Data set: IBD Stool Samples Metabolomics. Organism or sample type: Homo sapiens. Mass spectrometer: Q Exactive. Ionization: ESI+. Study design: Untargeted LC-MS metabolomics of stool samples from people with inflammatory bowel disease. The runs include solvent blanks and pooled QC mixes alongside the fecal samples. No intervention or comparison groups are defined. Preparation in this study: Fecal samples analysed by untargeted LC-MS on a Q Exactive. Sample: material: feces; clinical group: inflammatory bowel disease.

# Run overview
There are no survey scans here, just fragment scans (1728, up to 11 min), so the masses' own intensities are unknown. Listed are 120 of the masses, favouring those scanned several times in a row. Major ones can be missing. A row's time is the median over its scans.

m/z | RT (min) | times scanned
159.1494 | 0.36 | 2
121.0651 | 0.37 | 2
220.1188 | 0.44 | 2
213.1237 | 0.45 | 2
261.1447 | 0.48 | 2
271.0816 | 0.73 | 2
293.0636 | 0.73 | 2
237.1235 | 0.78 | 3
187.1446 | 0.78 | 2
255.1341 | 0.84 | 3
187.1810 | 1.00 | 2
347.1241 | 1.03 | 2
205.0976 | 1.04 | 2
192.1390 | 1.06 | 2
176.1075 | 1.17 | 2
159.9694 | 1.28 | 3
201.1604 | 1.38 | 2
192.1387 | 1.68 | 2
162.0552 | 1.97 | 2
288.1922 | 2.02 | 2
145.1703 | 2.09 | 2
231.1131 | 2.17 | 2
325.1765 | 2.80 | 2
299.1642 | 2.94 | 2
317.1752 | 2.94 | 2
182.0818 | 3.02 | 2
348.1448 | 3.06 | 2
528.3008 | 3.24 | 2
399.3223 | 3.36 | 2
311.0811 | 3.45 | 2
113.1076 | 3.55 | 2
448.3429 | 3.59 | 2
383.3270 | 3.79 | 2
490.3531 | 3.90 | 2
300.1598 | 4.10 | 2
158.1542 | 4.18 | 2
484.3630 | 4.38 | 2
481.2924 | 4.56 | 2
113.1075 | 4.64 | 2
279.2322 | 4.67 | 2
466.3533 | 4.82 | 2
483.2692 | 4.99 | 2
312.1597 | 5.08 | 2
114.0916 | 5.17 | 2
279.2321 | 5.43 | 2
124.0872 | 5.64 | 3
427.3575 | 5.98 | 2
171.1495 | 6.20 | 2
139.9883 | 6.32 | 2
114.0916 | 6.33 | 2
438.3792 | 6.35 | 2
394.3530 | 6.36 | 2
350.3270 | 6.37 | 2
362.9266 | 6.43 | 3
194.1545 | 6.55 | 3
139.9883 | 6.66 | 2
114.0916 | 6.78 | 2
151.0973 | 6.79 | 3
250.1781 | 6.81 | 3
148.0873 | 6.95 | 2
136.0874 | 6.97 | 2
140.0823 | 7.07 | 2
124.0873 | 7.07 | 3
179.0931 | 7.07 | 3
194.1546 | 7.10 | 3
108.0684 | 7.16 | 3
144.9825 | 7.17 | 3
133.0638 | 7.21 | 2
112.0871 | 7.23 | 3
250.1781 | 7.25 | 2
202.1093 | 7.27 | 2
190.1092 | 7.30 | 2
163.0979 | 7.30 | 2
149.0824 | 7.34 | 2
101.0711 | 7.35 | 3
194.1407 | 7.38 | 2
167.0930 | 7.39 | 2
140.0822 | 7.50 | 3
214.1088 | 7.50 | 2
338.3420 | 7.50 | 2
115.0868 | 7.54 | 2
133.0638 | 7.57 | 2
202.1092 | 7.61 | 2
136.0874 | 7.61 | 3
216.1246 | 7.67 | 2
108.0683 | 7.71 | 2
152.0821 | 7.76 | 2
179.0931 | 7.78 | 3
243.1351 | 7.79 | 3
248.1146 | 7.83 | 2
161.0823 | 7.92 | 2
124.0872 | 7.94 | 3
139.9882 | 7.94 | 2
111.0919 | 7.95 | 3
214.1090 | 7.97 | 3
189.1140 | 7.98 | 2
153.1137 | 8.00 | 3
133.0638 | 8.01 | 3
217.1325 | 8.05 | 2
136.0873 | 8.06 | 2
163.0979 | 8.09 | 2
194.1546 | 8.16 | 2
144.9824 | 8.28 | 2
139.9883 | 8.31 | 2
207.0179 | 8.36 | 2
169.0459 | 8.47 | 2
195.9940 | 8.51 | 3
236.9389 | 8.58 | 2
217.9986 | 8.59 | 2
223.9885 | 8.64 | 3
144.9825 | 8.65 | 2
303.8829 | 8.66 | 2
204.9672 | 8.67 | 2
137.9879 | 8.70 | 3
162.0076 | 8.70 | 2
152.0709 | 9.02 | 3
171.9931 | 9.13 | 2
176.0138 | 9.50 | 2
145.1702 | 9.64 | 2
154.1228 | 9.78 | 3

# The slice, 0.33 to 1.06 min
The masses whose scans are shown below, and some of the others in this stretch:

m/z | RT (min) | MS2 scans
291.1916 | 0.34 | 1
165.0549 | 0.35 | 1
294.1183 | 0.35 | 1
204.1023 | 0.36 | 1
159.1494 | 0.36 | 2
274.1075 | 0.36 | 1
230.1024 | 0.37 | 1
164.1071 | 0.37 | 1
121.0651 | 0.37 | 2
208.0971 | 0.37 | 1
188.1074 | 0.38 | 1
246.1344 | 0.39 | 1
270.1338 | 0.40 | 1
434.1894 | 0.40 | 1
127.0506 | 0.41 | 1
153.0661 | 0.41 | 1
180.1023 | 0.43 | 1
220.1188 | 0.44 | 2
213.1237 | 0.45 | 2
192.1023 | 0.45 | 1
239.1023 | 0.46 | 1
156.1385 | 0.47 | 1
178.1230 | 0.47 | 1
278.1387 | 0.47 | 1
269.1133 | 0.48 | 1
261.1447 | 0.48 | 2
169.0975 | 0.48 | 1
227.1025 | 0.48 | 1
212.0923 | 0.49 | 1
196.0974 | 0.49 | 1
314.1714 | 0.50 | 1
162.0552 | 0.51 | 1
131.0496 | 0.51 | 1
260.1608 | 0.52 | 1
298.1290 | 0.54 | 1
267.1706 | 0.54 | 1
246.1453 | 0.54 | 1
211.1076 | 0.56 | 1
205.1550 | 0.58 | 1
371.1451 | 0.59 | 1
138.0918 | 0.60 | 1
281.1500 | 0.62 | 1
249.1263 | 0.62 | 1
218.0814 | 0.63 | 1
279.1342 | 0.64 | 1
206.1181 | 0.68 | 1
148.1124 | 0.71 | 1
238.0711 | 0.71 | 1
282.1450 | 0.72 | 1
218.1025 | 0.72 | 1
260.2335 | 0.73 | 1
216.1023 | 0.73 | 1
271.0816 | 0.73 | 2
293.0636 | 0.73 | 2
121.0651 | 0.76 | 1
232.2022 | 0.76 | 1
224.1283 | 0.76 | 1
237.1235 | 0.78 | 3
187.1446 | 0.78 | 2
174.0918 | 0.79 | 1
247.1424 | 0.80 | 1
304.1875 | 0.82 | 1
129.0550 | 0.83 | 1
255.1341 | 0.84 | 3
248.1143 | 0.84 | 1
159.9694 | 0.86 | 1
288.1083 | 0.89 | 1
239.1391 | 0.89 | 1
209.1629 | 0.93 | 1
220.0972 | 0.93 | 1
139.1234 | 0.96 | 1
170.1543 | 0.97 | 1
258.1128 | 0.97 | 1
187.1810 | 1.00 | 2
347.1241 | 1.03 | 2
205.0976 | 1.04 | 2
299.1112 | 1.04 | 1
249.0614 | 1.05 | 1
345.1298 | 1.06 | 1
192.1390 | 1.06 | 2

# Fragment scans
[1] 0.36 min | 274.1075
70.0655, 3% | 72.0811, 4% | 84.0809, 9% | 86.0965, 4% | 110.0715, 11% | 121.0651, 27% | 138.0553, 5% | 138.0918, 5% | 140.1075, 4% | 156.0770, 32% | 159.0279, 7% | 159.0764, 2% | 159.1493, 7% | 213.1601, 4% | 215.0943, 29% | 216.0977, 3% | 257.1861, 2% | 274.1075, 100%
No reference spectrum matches. No confident formula. By mass alone: 156.0770 C6H10N3O2+, 140.1075 C8H14NO+, 138.0918 C8H12NO+, 138.0553 C7H8NO2+, 121.0651 C8H9O+, 110.0715 C5H8N3+, 86.0965 C5H12N+, 84.0809 C5H10N+, 72.0811 C4H10N+, 70.0655 C4H8N+. Possible markers: 110.0715 (histidine immonium), 84.0809 (lysine or pipecolate immonium).

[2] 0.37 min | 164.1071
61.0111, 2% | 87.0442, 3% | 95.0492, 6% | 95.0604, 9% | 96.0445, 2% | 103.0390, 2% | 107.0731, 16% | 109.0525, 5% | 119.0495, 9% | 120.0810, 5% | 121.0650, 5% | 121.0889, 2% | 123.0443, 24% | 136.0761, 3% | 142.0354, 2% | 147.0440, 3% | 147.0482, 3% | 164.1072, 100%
Likely formula C10H13NO ([M+H]+, ion C10H14NO+). Confidence 0.91.
Annotated peaks:
95.0492 = C6H7O+ loss of C4H7N
96.0445 = C5H6NO+ loss of C5H8
107.0731 = C7H9N+•
109.0525 = C6H7NO+•
119.0495 = C8H7O+ loss of C2H7N
120.0810 = C8H10N+ loss of C2H4O
121.0650 = C8H9O+ loss of C2H5N
136.0761 = C8H10NO+ loss of C2H4
164.1072 = precursor

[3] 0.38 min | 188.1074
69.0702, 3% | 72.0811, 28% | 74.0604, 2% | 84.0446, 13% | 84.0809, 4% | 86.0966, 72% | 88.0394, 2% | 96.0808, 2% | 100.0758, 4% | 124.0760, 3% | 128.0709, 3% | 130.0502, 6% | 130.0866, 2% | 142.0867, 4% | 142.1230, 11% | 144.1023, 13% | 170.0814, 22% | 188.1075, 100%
Best ion formula, uncertain: C12H14NO+. Another ion of the same compound would help confirm this.

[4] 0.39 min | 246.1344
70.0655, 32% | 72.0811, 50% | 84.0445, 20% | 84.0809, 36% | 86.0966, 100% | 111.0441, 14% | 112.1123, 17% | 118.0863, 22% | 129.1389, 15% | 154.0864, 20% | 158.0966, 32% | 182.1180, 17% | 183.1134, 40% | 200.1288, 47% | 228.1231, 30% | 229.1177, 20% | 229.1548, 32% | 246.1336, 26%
Likely formula C11H19NO5 ([M+H]+, ion C11H20NO5+). Confidence 0.82. Class: Carboxylic acids and derivatives.
Annotated peaks:
70.0655 = C4H8N+
72.0811 = C4H10N+
84.0445 = C4H6NO+
84.0809 = C5H10N+
86.0966 = C5H12N+
111.0441 = C6H7O2+
112.1123 = C7H14N+
118.0863 = C5H12NO2+
154.0864 = C8H12NO2+ loss of C3H8O3
182.1180 = C10H16NO2+ loss of CH2O2 + H2O
200.1288 = C10H18NO3+ loss of CH2O2
228.1231 = C11H18NO4+ loss of H2O
246.1336 = precursor

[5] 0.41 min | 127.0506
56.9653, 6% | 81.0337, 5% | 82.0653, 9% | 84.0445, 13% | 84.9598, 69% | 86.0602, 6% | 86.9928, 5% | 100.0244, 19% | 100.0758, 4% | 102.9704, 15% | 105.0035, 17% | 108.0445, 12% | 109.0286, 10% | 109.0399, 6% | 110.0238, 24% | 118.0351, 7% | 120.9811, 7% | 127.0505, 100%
Likely Thymine, Cc1cnc(O)nc1O (C5H6N2O2, [M+H]+).

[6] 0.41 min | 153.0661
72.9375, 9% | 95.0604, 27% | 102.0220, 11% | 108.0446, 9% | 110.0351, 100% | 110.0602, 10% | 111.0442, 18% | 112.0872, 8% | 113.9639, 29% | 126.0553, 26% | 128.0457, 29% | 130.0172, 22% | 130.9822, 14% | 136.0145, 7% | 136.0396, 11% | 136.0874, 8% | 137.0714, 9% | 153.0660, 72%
Likely formula C7H8N2O2 ([M+H]+, ion C7H9N2O2+).

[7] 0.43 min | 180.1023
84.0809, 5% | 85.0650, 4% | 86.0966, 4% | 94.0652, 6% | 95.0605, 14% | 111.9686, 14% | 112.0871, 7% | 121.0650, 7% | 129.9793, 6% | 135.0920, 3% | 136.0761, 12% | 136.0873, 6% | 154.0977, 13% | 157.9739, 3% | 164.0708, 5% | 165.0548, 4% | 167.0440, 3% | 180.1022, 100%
Ion formula C10H14NO2+; adduct and structure open.

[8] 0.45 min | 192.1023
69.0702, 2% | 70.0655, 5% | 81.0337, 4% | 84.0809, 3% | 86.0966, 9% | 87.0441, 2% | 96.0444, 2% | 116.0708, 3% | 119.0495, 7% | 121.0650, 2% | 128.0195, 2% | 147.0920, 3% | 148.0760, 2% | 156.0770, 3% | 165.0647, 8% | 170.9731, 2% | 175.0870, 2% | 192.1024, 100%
Ion formula C11H14NO2+; adduct and structure open. A better scan would help confirm this. Confidence 0.95.
Annotated peaks:
69.0702 = C5H9+
70.0655 = C4H8N+
81.0337 = C5H5O+
84.0809 = C5H10N+
87.0441 = C4H7O2+
96.0444 = C5H6NO+ loss of C6H8O
116.0708 = C5H10NO2+ loss of C6H4
119.0495 = C8H7O+ loss of C3H7NO
121.0650 = C8H9O+ loss of C3H5NO
148.0760 = C9H10NO+ loss of C2H4O
192.1024 = precursor

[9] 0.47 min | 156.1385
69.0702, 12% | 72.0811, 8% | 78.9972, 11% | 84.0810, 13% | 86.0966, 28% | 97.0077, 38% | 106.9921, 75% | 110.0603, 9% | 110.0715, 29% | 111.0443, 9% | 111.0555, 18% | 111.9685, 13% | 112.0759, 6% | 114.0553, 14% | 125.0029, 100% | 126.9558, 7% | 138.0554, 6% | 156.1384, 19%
Ion formula C9H18NO+; adduct and structure open. Another ion of the same compound would help confirm this. Much of the strong signal is not assigned to this ion.

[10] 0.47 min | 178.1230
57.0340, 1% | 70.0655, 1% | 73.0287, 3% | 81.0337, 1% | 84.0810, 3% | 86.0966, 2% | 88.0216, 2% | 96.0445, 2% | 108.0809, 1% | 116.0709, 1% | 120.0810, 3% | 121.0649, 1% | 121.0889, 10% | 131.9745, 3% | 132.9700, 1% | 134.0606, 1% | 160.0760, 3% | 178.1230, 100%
Best ion formula, uncertain: C11H16NO+. Confidence 0.78.
Annotated peaks:
57.0340 = C3H5O+
70.0655 = C4H8N+
81.0337 = C5H5O+ loss of C6H11N
84.0810 = C5H10N+ loss of C6H6O
86.0966 = C5H12N+ loss of C6H4O
96.0445 = C5H6NO+ loss of C6H10
108.0809 = C7H10N+ loss of C4H6O
120.0810 = C8H10N+ loss of C3H6O
121.0649 = C8H9O+ loss of C3H7N
121.0889 = C8H11N+•
134.0606 = C8H8NO+ loss of C3H8
178.1230 = precursor

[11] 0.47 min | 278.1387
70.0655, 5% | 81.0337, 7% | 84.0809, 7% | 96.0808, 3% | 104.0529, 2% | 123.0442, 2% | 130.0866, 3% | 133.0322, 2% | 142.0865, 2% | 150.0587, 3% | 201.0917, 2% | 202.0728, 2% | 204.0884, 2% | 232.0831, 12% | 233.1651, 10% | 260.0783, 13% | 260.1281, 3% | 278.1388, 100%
Best ion formula, uncertain: C15H20NO4+. A better scan would help confirm this.

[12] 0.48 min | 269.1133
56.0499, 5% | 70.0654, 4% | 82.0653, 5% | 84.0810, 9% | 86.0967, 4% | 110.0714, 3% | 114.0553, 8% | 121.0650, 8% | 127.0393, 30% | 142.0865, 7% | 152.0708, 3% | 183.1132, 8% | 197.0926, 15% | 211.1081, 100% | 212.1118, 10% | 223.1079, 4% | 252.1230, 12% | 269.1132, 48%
Likely formula C12H16N2O5 ([M+H]+, ion C12H17N2O5+). Confidence 0.85.
Annotated peaks:
56.0499 = C3H6N+
82.0653 = C5H8N+
84.0810 = C5H10N+
86.0967 = C5H12N+
114.0553 = C5H8NO2+
121.0650 = C8H9O+
127.0393 = C6H7O3+
142.0865 = C7H12NO2+
183.1132 = C9H15N2O2+ loss of C3H2O3
197.0926 = C9H13N2O3+ loss of C3H4O2
211.1081 = C10H15N2O3+ loss of C2H2O2
223.1079 = C11H15N2O3+ loss of CH2O2
269.1132 = precursor

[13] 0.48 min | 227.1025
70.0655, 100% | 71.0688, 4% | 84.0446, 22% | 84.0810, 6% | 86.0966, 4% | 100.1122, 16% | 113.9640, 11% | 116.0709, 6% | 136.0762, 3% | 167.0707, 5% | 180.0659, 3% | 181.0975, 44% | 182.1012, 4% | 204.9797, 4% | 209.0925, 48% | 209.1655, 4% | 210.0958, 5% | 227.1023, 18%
Likely Cyclo(Pro-Glu), O=C(O)CCC1NC(=O)C2CCCN2C1=O or a close isomer (C10H14N2O4, [M+H]+). Confidence 0.72. Class: Carboxylic acids and derivatives.
Annotated peaks:
70.0655 = C4H8N+
84.0446 = C4H6NO+
84.0810 = C5H10N+
116.0709 = C5H10NO2+
167.0707 = C9H11O3+ loss of CH4N2O
181.0975 = C9H13N2O2+ loss of CH2O2
209.0925 = C10H13N2O3+ loss of H2O
227.1023 = precursor

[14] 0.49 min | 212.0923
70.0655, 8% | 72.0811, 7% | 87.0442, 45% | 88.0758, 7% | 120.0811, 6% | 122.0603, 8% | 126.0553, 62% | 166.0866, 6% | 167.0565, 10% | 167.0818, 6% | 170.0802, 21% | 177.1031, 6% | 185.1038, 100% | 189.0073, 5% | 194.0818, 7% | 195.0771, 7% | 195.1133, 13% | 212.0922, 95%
Best ion formula, uncertain: C10H14NO4+.

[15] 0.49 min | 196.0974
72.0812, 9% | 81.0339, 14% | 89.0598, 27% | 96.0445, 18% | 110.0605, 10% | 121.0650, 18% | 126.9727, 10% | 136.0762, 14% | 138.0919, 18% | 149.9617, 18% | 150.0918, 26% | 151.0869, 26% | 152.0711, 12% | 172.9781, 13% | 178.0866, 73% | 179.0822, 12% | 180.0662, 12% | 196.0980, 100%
Likely formula C10H13NO3 ([M+H]+, ion C10H14NO3+). Confidence 0.82.
Annotated peaks:
72.0812 = C4H10N+
81.0339 = C5H5O+
89.0598 = C4H9O2+
96.0445 = C5H6NO+
110.0605 = C6H8NO+ loss of C4H6O2
121.0650 = C8H9O+ loss of C2H5NO2
136.0762 = C8H10NO+ loss of C2H4O2
138.0919 = C8H12NO+ loss of C2H2O2
150.0918 = C9H12NO+ loss of CH2O2
152.0711 = C8H10NO2+ loss of C2H4O
178.0866 = C10H12NO2+ loss of H2O
180.0662 = C9H10NO3+ loss of CH4
196.0980 = precursor

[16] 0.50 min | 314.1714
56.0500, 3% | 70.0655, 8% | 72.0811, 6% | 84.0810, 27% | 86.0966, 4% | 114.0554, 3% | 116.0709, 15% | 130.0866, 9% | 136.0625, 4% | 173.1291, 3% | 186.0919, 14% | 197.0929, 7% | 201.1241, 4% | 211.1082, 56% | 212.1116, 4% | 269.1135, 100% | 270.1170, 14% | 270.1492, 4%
Best ion formula, uncertain: C14H24N3O5+. Confidence 0.66.
Annotated peaks:
70.0655 = C4H8N+
72.0811 = C4H10N+
84.0810 = C5H10N+
86.0966 = C5H12N+
116.0709 = C5H10NO2+
130.0866 = C6H12NO2+
186.0919 = C12H12NO+
197.0929 = C9H13N2O3+
211.1082 = C10H15N2O3+
269.1135 = C12H17N2O5+ loss of C2H7N

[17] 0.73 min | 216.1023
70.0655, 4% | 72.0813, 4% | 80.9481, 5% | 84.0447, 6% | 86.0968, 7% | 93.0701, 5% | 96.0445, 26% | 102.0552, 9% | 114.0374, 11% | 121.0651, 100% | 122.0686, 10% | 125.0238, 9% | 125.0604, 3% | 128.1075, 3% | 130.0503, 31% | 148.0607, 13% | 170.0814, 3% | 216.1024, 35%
Best ion formula, uncertain: C13H14NO2+. Confidence 0.62.
Annotated peaks:
84.0447 = C4H6NO+
93.0701 = C7H9+
96.0445 = C5H6NO+
102.0552 = C4H8NO2+
121.0651 = C8H9O+ loss of C5H5NO
216.1024 = precursor

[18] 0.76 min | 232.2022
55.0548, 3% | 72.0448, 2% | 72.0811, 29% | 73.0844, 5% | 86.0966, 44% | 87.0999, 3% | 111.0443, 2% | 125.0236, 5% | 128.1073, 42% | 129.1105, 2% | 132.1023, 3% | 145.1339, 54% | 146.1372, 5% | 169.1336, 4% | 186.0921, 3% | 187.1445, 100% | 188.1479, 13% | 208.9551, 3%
Likely formula C11H22N2O2 ([M+NH4]+, ion C11H26N3O2+). Confidence 0.88. Class: Carboxylic acids and derivatives.
Annotated peaks:
72.0811 = C4H10N+
86.0966 = C5H12N+
128.1073 = C7H14NO+
145.1339 = C7H17N2O+ loss of C4H9NO
169.1336 = C9H17N2O+
187.1445 = C9H19N2O2+ loss of C2H7N

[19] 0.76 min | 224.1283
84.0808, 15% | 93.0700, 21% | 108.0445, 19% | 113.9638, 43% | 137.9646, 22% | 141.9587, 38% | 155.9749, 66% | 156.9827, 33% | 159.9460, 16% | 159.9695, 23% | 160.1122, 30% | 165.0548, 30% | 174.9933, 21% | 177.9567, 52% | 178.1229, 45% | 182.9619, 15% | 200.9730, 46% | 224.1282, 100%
Best ion formula, uncertain: C12H18NO3+. Much of the strong signal is not assigned to this ion.

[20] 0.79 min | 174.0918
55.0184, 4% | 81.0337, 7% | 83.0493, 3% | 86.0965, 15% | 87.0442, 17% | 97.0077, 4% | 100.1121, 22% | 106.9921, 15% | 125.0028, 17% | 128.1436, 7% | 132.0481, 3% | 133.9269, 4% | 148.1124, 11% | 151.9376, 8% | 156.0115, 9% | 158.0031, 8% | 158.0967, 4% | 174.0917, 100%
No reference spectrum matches. No confident formula. By mass alone: 158.0967 C11H12N+, 100.1121 C6H14N+, 81.0337 C5H5O+, 55.0184 C3H3O+.

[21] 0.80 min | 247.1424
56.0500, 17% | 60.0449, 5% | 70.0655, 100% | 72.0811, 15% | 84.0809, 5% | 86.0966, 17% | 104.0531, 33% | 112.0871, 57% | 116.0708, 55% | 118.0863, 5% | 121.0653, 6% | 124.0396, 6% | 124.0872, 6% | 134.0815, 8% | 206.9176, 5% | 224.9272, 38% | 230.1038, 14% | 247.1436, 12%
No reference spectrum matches. No confident formula. By mass alone: 124.0872 C6H10N3+, 124.0396 C6H6NO2+, 121.0653 C8H9O+, 118.0863 C5H12NO2+, 116.0708 C5H10NO2+, 112.0871 C5H10N3+, 86.0966 C5H12N+, 84.0809 C5H10N+, 72.0811 C4H10N+, 70.0655 C4H8N+, 60.0449 C2H6NO+, 56.0500 C3H6N+. Possible markers: 86.0966 (leucine or isoleucine immonium), 70.0655 (proline immonium).

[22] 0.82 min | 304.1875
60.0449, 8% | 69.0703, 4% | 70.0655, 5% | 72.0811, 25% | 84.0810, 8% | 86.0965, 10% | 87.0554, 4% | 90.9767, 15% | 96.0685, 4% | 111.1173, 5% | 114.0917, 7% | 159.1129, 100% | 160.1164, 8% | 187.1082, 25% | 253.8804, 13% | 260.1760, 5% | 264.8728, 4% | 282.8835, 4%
Tentatively Ser-Val-Val, CC(C)C(NC(=O)C(NC(=O)C(N)CO)C(C)C)C(=O)O or a related isomer (C13H25N3O5, [M+H]+). Confidence 0.63.
Annotated peaks:
60.0449 = C2H6NO+
69.0703 = C5H9+
70.0655 = C4H8N+
72.0811 = C4H10N+
84.0810 = C5H10N+
86.0965 = C5H12N+
87.0554 = C3H7N2O+
111.1173 = C8H15+
114.0917 = C6H12NO+
159.1129 = C7H15N2O2+
187.1082 = C8H15N2O3+

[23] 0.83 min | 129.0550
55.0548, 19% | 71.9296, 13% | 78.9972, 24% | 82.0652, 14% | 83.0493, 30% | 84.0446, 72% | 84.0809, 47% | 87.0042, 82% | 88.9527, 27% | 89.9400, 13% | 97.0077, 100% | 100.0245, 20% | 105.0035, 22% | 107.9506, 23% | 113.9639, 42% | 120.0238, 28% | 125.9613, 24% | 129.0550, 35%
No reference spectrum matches. No confident formula. Neutral losses: CH2O2 to 83.0493, C2H2O3 to 55.0548. By mass alone: 84.0446 C4H6NO+, 83.0493 C5H7O+, 55.0548 C4H7+. Possible markers: 84.0446 (glutamate or glutamine fragment).

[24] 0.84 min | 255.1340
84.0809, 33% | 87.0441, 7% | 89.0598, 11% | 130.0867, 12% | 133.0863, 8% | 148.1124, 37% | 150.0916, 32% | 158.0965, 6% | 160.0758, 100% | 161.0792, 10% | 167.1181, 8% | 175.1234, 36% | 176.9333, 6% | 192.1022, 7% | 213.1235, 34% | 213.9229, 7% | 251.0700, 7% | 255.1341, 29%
Likely formula C12H18N2O4 ([M+H]+, ion C12H19N2O4+). A better scan would help confirm this. Confidence 0.75.
Annotated peaks:
84.0809 = C5H10N+
87.0441 = C4H7O2+
89.0598 = C4H9O2+
130.0867 = C6H12NO2+
133.0863 = C6H13O3+
148.1124 = C10H14N+
150.0916 = C9H12NO+
158.0965 = C11H12N+
160.0758 = C10H10NO+
167.1181 = C9H15N2O+ loss of C3H4O3
175.1234 = C11H15N2+ loss of CH4O4
192.1022 = C11H14NO2+ loss of CH5NO2
213.1235 = C10H17N2O3+ loss of C2H2O
255.1341 = precursor

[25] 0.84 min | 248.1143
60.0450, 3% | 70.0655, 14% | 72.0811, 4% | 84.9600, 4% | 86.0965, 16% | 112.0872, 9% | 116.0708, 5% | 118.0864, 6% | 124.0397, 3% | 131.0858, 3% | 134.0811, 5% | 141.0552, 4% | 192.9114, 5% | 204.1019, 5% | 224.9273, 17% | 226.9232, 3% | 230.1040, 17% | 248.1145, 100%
Best ion formula, uncertain: C11H14N5O2+. A better scan would help confirm this. Confidence 0.69.
Annotated peaks:
60.0450 = C2H6NO+
70.0655 = C4H8N+
72.0811 = C4H10N+
112.0872 = C5H10N3+
116.0708 = C5H10NO2+
124.0397 = C6H6NO2+
204.1019 = C10H12N4O+•
230.1040 = C11H12N5O+ loss of H2O
248.1145 = precursor

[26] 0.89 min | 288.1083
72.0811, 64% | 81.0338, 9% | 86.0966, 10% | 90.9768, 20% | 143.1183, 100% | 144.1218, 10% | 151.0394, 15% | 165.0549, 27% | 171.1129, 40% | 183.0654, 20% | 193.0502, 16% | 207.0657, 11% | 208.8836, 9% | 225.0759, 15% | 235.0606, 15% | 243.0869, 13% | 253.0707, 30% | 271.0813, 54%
Ion formula C12H18NO7+; adduct and structure open. Confidence 0.99.
Annotated peaks:
81.0338 = C5H5O+
151.0394 = C8H7O3+
165.0549 = C9H9O3+
183.0654 = C9H11O4+
193.0502 = C10H9O4+
207.0657 = C11H11O4+
225.0759 = C11H13O5+ loss of CH5NO2
235.0606 = C12H11O5+ loss of 2 H2O + NH3
243.0869 = C11H15O6+ loss of CH3NO
253.0707 = C12H13O6+ loss of H2O + NH3
271.0813 = C12H15O7+ loss of NH3

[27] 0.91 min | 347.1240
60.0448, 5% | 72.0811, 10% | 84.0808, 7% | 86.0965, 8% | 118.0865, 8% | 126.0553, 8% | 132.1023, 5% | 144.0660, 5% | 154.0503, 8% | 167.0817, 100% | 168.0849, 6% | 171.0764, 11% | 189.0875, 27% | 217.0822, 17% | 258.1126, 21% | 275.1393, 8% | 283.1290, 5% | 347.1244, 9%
Likely formula C17H18N2O6 ([M+H]+, ion C17H19N2O6+). Confidence 0.73.
Annotated peaks:
60.0448 = C2H6NO+
72.0811 = C4H10N+
84.0808 = C5H10N+
86.0965 = C5H12N+
118.0865 = C5H12NO2+
126.0553 = C6H8NO2+
144.0660 = C6H10NO3+
154.0503 = C7H8NO3+
167.0817 = C8H11N2O2+
171.0764 = C7H11N2O3+
189.0875 = C7H13N2O4+
217.0822 = C8H13N2O5+
258.1126 = C15H16NO3+ loss of C2H3NO3
275.1393 = C15H19N2O3+ loss of C2O3
347.1244 = precursor

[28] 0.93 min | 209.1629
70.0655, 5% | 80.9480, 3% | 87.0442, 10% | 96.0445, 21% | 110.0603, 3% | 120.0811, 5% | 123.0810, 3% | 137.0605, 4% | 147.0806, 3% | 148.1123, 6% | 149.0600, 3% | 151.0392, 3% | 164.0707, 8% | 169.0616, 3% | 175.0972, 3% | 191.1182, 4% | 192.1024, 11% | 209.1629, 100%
Ion formula C10H22N2NaO+; adduct and structure open. Another ion of the same compound would help confirm this.

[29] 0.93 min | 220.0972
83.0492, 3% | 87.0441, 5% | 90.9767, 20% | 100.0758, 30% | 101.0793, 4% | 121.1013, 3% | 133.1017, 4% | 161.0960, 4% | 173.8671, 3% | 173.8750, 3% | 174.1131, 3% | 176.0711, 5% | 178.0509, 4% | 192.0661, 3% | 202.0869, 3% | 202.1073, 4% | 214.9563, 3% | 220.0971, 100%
Best ion formula, uncertain: C12H14NO3+. Confidence 0.80.
Annotated peaks:
83.0492 = C5H7O+
87.0441 = C4H7O2+
100.0758 = C5H10NO+
121.1013 = C9H13+ loss of C3HNO3
133.1017 = C10H13+ loss of C2HNO3
161.0960 = C11H13O+ loss of CHNO2
176.0711 = C10H10NO2+ loss of C2H4O
178.0509 = C9H8NO3+ loss of C3H6
192.0661 = C10H10NO3+ loss of C2H4
202.0869 = C12H12NO2+ loss of H2O
220.0971 = precursor

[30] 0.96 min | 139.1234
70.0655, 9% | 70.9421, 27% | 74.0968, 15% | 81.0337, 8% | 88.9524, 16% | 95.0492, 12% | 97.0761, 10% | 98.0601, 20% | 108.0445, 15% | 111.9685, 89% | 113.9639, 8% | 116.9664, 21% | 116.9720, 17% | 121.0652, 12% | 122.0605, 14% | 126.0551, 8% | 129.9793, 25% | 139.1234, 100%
Ion formula C8H15N2+; adduct and structure open. A better scan would help confirm this. Much of the strong signal is not assigned to this ion.

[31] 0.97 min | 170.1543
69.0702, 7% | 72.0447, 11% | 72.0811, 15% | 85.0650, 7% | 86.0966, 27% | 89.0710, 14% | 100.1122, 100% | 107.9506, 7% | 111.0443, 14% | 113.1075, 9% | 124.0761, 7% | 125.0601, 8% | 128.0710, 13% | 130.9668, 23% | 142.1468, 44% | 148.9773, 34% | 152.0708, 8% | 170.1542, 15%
Likely formula C10H19NO ([M+H]+, ion C10H20NO+). Confidence 0.78.
Annotated peaks:
69.0702 = C5H9+
72.0447 = C3H6NO+ loss of C7H14
72.0811 = C4H10N+ loss of C6H10O
85.0650 = C5H9O+ loss of C5H11N
86.0966 = C5H12N+ loss of C5H8O
100.1122 = C6H14N+ loss of C4H6O
170.1542 = precursor

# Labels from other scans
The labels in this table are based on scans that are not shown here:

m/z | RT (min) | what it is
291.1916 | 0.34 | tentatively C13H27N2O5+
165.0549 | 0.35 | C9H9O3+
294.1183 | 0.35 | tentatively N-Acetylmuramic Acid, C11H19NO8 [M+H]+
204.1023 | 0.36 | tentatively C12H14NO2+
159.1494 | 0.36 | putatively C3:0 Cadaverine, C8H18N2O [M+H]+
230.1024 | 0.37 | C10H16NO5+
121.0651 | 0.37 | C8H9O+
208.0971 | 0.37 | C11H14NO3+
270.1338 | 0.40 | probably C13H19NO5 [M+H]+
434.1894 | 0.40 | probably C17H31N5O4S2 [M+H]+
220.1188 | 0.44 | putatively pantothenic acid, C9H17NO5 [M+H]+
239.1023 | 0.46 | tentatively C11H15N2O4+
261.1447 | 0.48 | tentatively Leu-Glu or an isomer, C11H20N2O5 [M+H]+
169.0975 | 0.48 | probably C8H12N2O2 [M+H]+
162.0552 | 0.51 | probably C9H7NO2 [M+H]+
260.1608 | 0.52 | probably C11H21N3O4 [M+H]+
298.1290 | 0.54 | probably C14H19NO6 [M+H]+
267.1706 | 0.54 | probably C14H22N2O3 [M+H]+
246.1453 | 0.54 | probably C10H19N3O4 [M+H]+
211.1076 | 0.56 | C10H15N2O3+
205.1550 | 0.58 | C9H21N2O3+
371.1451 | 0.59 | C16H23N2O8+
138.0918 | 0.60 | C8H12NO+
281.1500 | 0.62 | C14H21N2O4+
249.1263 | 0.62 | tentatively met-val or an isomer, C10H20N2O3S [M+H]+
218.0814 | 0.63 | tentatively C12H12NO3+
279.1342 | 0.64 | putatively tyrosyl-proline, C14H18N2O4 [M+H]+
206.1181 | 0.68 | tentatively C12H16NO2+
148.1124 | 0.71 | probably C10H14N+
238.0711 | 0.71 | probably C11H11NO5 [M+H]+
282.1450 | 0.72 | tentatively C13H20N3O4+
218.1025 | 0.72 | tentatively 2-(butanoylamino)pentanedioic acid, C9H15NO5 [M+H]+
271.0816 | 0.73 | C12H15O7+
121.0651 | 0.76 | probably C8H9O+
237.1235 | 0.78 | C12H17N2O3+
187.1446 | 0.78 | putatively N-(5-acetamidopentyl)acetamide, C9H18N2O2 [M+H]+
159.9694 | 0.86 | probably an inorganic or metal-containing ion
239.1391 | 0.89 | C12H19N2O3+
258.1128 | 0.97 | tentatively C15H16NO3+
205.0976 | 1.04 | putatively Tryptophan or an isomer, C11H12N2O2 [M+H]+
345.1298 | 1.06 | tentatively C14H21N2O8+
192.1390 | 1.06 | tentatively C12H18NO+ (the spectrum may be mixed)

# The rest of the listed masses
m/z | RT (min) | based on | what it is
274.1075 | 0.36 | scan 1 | unknown
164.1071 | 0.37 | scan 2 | probably C10H13NO [M+H]+
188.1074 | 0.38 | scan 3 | tentatively C12H14NO+
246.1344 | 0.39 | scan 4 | probably C11H19NO5 [M+H]+
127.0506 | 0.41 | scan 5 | likely Thymine, C5H6N2O2 [M+H]+
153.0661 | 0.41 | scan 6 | probably C7H8N2O2 [M+H]+
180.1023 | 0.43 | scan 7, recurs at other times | probably C10H14NO2+ (perhaps background, or a peak's tail)
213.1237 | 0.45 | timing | probably [M+NH4]+ of the molecule that gives 196.0974 (C10H13NO3)
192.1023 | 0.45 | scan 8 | probably C11H14NO2+
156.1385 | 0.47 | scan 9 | probably C9H18NO+ (the spectrum may be mixed)
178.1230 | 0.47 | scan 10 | tentatively C11H16NO+
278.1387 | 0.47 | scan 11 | tentatively C15H20NO4+
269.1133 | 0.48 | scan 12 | probably C12H16N2O5 [M+H]+
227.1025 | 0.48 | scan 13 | likely Cyclo(Pro-Glu) or an isomer, C10H14N2O4 [M+H]+
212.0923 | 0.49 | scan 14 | tentatively C10H14NO4+
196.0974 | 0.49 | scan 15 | probably C10H13NO3 [M+H]+
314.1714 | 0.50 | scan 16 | tentatively C14H24N3O5+
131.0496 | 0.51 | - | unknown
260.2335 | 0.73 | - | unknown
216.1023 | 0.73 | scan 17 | tentatively C13H14NO2+
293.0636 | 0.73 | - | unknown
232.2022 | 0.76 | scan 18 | probably C11H22N2O2 [M+NH4]+
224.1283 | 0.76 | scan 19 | tentatively C12H18NO3+ (the spectrum may be mixed)
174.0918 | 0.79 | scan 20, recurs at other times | unknown (perhaps background, or a peak's tail)
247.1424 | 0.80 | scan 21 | unknown
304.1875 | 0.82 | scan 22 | tentatively Ser-Val-Val or an isomer, C13H25N3O5 [M+H]+
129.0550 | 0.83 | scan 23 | unknown
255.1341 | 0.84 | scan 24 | probably C12H18N2O4 [M+H]+
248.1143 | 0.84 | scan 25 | tentatively C11H14N5O2+
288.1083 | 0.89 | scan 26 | C12H18NO7+
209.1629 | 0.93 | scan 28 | probably C10H22N2NaO+
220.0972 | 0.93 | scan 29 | tentatively C12H14NO3+
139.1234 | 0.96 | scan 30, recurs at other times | probably C8H15N2+ (the spectrum may be mixed) (perhaps background, or a peak's tail)
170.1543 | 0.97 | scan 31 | probably C10H19NO [M+H]+
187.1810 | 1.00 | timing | probably [M+NH4]+ of the molecule that gives 170.1543 (C10H19NO)
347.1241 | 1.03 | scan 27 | probably C17H18N2O6 [M+H]+
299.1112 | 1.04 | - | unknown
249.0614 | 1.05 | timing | probably [M+2Na-H]+ of the molecule that gives 205.0976 (putatively Tryptophan or an isomer)

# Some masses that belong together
- At 0.49 min, 2 masses probably come from one molecule, C10H13NO3: 196.0974 [M+H]+ and 213.1237 [M+NH4]+.
- At 0.97 min, 2 masses probably come from one molecule, C10H19NO: 170.1543 [M+H]+ and 187.1810 [M+NH4]+.
- At 1.04 min, 2 masses probably come from one molecule, putatively Tryptophan or an isomer (C11H12N2O2): 205.0976 [M+H]+ and 249.0614 [M+2Na-H]+.